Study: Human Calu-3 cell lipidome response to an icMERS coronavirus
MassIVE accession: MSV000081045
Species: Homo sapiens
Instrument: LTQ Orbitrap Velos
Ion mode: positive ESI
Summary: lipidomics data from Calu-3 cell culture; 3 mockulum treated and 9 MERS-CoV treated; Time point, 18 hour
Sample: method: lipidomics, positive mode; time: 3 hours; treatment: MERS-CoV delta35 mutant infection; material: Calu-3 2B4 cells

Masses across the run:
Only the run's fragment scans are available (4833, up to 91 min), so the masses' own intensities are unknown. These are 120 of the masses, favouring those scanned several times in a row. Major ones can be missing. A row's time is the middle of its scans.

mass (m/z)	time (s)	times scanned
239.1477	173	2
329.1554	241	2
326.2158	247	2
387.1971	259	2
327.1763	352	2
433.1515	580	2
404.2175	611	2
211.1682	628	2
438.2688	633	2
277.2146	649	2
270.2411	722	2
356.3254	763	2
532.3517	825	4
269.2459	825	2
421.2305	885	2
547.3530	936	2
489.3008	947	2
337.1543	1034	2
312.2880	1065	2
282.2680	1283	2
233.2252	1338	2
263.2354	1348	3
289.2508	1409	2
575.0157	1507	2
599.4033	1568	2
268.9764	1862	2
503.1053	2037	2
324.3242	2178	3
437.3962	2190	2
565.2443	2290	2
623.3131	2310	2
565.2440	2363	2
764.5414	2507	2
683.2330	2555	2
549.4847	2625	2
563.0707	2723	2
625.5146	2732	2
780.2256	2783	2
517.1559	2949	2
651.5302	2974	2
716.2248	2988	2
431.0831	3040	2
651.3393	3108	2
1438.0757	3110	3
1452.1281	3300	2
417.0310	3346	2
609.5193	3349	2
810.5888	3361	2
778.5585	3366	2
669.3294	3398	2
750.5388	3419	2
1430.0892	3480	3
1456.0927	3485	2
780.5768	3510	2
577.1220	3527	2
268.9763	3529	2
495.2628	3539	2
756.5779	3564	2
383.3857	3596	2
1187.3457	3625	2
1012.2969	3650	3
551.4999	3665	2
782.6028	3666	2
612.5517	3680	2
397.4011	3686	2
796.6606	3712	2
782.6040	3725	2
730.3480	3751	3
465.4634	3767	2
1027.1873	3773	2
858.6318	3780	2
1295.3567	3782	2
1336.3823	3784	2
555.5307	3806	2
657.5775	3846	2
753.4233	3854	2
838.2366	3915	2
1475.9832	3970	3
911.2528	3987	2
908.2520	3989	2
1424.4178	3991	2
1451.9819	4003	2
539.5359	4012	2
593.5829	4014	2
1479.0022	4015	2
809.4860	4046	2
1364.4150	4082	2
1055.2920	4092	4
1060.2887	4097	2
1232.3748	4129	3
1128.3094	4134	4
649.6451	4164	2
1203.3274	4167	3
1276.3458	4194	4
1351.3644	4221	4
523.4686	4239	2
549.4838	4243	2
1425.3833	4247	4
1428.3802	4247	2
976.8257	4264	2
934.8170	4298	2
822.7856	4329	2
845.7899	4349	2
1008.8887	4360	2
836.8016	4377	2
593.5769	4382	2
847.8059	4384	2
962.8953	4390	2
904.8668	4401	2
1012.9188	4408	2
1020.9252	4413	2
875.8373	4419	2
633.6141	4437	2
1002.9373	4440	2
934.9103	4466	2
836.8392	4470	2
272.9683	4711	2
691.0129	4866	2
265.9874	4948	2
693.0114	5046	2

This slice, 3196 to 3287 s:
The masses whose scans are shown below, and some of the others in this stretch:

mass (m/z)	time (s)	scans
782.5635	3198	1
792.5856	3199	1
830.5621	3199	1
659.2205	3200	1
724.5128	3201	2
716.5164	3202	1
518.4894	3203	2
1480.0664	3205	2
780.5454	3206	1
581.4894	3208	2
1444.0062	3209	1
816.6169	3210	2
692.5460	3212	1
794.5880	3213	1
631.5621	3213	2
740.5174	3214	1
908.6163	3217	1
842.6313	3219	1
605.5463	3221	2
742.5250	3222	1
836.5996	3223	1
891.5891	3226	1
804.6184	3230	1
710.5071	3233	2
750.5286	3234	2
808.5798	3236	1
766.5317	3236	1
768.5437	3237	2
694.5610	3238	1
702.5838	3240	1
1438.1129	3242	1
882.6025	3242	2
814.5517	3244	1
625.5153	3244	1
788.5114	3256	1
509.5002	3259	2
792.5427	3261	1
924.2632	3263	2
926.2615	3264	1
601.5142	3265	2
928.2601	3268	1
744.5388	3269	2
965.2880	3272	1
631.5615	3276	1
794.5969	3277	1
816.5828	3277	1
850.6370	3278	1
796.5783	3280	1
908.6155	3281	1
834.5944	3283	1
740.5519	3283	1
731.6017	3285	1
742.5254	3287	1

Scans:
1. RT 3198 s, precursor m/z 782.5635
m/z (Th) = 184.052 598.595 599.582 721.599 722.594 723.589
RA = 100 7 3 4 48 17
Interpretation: Probably PC 36:4, C44H80NO8P, as [M+H]+. A better scan would help confirm this.

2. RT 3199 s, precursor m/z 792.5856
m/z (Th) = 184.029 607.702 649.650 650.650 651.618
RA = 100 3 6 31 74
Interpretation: Tentative composition C46H83NO7P+. A better scan would help confirm this.

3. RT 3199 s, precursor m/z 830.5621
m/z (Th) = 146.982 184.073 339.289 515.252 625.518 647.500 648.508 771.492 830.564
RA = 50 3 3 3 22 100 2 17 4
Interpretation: Ion C46H82NNaO8P+, likely [M+Na]+ of C46H82NO8P; structure open. Likely class: Glycerophospholipids.
Peak assignments: 146.982 C2H5NaO4P+ | 771.492 C43H73NaO8P+ (loss of C3H9N) | 830.564 precursor

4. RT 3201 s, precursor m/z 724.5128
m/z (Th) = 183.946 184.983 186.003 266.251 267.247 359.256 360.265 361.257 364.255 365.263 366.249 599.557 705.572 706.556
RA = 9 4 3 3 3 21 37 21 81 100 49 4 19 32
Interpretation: Tentative composition C41H73NO7P+. The selected precursor is its M+2 isotope peak.

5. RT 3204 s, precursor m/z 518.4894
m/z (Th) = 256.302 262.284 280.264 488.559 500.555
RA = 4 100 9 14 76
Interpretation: The ion is C34H64NO2+. A better scan would help confirm this. Some main peaks are unassigned, so the spectrum may be mixed.

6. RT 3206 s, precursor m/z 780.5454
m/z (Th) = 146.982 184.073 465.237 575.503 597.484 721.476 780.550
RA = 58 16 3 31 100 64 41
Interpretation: Ion C42H80NNaO8P+, likely [M+Na]+ of C42H80NO8P; structure open. Likely class: Glycerophospholipids.
Peak assignments: 146.982 C2H5NaO4P+ | 575.503 C37H67O4+ | 721.476 C39H71NaO8P+ (loss of C3H9N) | 780.550 precursor

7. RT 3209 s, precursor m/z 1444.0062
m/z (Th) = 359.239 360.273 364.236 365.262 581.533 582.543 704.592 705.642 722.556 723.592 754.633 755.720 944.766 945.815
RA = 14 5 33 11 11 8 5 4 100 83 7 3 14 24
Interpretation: Tentative composition C82H145N2O14P2+. Another ion of the same compound would help confirm this. Some main peaks are unassigned, so the spectrum may be mixed.

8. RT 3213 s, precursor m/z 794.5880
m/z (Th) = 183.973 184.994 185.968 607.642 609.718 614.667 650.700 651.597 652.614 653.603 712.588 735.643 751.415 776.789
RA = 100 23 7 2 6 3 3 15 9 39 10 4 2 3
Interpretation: Tentative composition C42H85NO10P+. A better scan would help confirm this.

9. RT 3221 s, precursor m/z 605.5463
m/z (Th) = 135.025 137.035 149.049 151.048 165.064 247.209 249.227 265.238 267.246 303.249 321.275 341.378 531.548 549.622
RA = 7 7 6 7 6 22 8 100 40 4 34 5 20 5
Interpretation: Tentative composition C39H73O4+. A better scan would help confirm this.

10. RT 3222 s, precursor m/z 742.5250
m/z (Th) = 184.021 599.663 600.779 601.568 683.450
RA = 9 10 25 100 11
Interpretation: The ion is C41H75NO8P+. The selected precursor is its M+2 isotope peak.

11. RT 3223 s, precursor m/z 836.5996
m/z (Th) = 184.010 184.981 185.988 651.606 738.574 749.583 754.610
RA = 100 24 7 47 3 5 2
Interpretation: Tentative composition C48H85NO8P+. The selected precursor is its M+2 isotope peak.

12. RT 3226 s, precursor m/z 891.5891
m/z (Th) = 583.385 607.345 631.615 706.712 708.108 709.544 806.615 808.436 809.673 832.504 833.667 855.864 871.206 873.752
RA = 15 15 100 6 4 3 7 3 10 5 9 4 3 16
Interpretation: A weak lead: PI 38:2, C47H87O13P, [M+H]+. Another ion of the same compound would help confirm this.
Peak assignments: 607.345 C26H56O13P+

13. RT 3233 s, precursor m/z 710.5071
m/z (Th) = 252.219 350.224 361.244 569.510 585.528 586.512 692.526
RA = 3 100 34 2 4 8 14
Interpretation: The ion is C40H73NO7P+. Likely class: Glycerophospholipids. A better scan would help confirm this.

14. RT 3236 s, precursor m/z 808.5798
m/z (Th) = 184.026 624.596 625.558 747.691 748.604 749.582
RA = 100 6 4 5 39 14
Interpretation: Tentative composition C46H83NO8P+. A better scan would help confirm this.

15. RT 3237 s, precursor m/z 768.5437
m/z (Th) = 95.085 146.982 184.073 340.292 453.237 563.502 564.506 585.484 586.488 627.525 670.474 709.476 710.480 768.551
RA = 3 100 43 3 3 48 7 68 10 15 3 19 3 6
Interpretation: Tentative composition C41H80NNaO8P+.
Peak assignments: 146.982 C2H5NaO4P+ | 563.502 C36H67O4+ | 709.476 C38H71NaO8P+ (loss of C3H9N) | 768.551 precursor

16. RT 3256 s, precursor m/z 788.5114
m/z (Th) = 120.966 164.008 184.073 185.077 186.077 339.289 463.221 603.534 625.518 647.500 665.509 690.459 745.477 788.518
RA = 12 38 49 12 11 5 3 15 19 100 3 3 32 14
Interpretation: Tentative composition C43H76NNaO8P+. Likely class: Glycerophospholipids.
Peak assignments: 164.008 C2H8NNaO4P+ | 339.289 C21H39O3+ | 603.534 C39H71O4+ | 625.518 C41H69O4+ | 745.477 C41H71NaO8P+ (loss of C2H5N) | 788.518 precursor

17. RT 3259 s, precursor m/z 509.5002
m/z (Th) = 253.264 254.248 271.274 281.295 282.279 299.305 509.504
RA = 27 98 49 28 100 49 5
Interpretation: [M+H]+ of C32H64N2O2; probably N-[2-(tetradecanoylamino)ethyl]hexadecanamide, CCCCCCCCCCCCCCCC(=O)NCCNC(=O)CCCCCCCCCCCCC or a near isomer.
Peak assignments: 253.264 C16H33N2+ | 254.248 C16H32NO+ | 271.274 C16H35N2O+ | 281.295 C18H37N2+ | 282.279 C18H36NO+ | 299.305 C18H39N2O+ | 509.504 precursor

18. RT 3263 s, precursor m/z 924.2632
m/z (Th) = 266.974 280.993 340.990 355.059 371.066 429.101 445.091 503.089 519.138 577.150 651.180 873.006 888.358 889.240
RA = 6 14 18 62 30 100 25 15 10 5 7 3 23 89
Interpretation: Reads as siloxane background ion. A better scan would help confirm this.

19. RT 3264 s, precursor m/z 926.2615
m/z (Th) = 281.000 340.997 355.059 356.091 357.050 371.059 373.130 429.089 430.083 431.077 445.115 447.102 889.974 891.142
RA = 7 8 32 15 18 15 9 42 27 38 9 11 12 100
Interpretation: Reads as siloxane background ion. A better scan would help confirm this.

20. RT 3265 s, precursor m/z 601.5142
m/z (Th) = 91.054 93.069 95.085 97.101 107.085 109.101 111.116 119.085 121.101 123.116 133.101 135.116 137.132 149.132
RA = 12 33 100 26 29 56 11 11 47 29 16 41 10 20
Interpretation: Ion C39H69O4+, likely [M+H-H2O]+ of C39H70O5; structure open.
Peak assignments: 91.054 C7H7+ | 93.069 C7H9+ | 95.085 C7H11+ | 97.101 C7H13+ | 107.085 C8H11+ | 109.101 C8H13+ | 111.116 C8H15+ | 119.085 C9H11+ | 121.101 C9H13+ | 123.116 C9H15+ | 133.101 C10H13+ | 135.116 C10H15+ | 137.132 C10H17+ | 149.132 C11H17+

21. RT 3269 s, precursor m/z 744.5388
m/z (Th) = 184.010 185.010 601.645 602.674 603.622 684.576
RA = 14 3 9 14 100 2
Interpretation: Tentative composition C41H77NO8P+. The selected precursor is its M+2 isotope peak.

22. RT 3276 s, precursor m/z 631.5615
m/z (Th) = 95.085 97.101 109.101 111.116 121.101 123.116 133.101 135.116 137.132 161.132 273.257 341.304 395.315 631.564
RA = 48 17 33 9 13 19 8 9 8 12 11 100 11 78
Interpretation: Ion C41H75O4+, likely [M+H-H2O]+ of C41H76O5; structure open. Likely class: Glycerolipids.
Peak assignments: 95.085 C7H11+ | 97.101 C7H13+ | 109.101 C8H13+ | 111.116 C8H15+ | 121.101 C9H13+ | 123.116 C9H15+ | 133.101 C10H13+ | 135.116 C10H15+ | 137.132 C10H17+ | 161.132 C12H17+ | 273.257 C20H33+ | 341.304 C21H41O3+ | 395.315 C24H43O4+ | 631.564 precursor

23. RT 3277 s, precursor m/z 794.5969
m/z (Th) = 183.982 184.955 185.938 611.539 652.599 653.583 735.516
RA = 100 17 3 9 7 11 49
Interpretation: Tentative composition C46H85NO7P+. A better scan would help confirm this. Some main peaks are unassigned, so the spectrum may be mixed.

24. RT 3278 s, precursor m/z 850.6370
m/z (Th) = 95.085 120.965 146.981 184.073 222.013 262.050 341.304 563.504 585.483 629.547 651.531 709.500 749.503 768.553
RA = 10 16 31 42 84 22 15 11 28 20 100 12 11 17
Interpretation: By mass alone: 95.085 C7H11+. Formula: undetermined. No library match.

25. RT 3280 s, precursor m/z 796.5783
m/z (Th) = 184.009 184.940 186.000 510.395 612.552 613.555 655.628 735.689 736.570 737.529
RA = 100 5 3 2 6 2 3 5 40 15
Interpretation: Tentative composition C45H83NO8P+. A better scan would help confirm this.

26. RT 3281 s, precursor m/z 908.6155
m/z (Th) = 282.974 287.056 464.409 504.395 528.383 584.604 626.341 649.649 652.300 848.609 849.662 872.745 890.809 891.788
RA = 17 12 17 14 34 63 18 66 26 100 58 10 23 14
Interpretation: Tentative composition C47H91NO13P+. A better scan would help confirm this.

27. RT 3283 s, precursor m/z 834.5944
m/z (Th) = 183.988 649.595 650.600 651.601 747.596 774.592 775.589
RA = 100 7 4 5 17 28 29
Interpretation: Tentative composition C48H85NO8P+. A better scan would help confirm this.

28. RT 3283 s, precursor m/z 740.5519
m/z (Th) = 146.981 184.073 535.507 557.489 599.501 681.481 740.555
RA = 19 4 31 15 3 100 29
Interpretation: A weak lead: PC O-32:1, C40H80NO7P, [M+Na]+.
Peak assignments: 146.981 C2H5NaO4P+ | 535.507 C35H67O3+ | 557.489 C35H66NaO3+ | 681.481 C37H71NaO7P+ (loss of C3H9N) | 740.555 precursor

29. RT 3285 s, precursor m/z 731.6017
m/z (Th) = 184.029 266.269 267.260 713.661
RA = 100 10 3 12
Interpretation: The ion is C41H84N2O6P+. A better scan would help confirm this.
Peak assignments: 184.029 C8H9O3P+•

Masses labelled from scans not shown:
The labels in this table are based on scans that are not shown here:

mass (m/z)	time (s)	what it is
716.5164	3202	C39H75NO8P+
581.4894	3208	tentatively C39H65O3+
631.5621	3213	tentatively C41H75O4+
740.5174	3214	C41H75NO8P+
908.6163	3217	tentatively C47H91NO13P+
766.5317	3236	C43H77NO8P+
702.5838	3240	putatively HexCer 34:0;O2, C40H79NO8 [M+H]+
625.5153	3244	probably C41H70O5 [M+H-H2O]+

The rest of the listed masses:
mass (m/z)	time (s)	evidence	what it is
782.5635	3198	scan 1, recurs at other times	likely PC 36:4, C44H80NO8P [M+H]+ (perhaps background, or a peak's tail)
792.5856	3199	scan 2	tentatively C46H83NO7P+
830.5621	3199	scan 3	probably C46H82NO8P [M+Na]+
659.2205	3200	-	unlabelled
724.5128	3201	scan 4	perhaps an isotope peak of C41H73NO7P+
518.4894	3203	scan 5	probably C34H64NO2+ (the spectrum may be mixed)
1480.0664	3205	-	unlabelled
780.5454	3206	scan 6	probably C42H80NO8P [M+Na]+
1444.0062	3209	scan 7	tentatively C82H145N2O14P2+ (the spectrum may be mixed)
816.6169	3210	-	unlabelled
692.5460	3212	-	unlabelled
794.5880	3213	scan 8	tentatively C42H85NO10P+
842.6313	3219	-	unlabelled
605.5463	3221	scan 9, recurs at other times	tentatively C39H73O4+ (perhaps background, or a peak's tail)
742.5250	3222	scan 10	perhaps an isotope peak of C41H75NO8P+
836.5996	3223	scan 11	perhaps an isotope peak of C48H85NO8P+
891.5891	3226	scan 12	tentatively PI 38:2, C47H87O13P [M+H]+
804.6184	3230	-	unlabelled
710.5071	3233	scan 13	probably C40H73NO7P+
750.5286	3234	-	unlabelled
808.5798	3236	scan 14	tentatively C46H83NO8P+
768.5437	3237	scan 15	tentatively C41H80NNaO8P+
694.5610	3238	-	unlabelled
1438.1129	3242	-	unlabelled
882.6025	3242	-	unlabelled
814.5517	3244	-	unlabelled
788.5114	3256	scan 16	tentatively C43H76NNaO8P+
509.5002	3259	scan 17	likely N-[2-(tetradecanoylamino)ethyl]hexadecanamide or an isomer, C32H64N2O2 [M+H]+, usually a lab contaminant
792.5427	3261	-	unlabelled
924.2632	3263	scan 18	probably a siloxane background ion
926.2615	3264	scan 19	probably a siloxane background ion
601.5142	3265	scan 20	probably C39H70O5 [M+H-H2O]+
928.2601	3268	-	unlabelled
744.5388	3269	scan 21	perhaps an isotope peak of C41H77NO8P+
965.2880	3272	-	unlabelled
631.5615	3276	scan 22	probably C41H76O5 [M+H-H2O]+
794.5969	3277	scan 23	tentatively C46H85NO7P+ (the spectrum may be mixed)
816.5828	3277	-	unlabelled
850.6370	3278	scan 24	unlabelled
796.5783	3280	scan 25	tentatively C45H83NO8P+
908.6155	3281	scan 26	tentatively C47H91NO13P+
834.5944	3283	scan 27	tentatively C48H85NO8P+
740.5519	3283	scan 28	tentatively PC O-32:1, C40H80NO7P [M+Na]+
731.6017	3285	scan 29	probably C41H84N2O6P+
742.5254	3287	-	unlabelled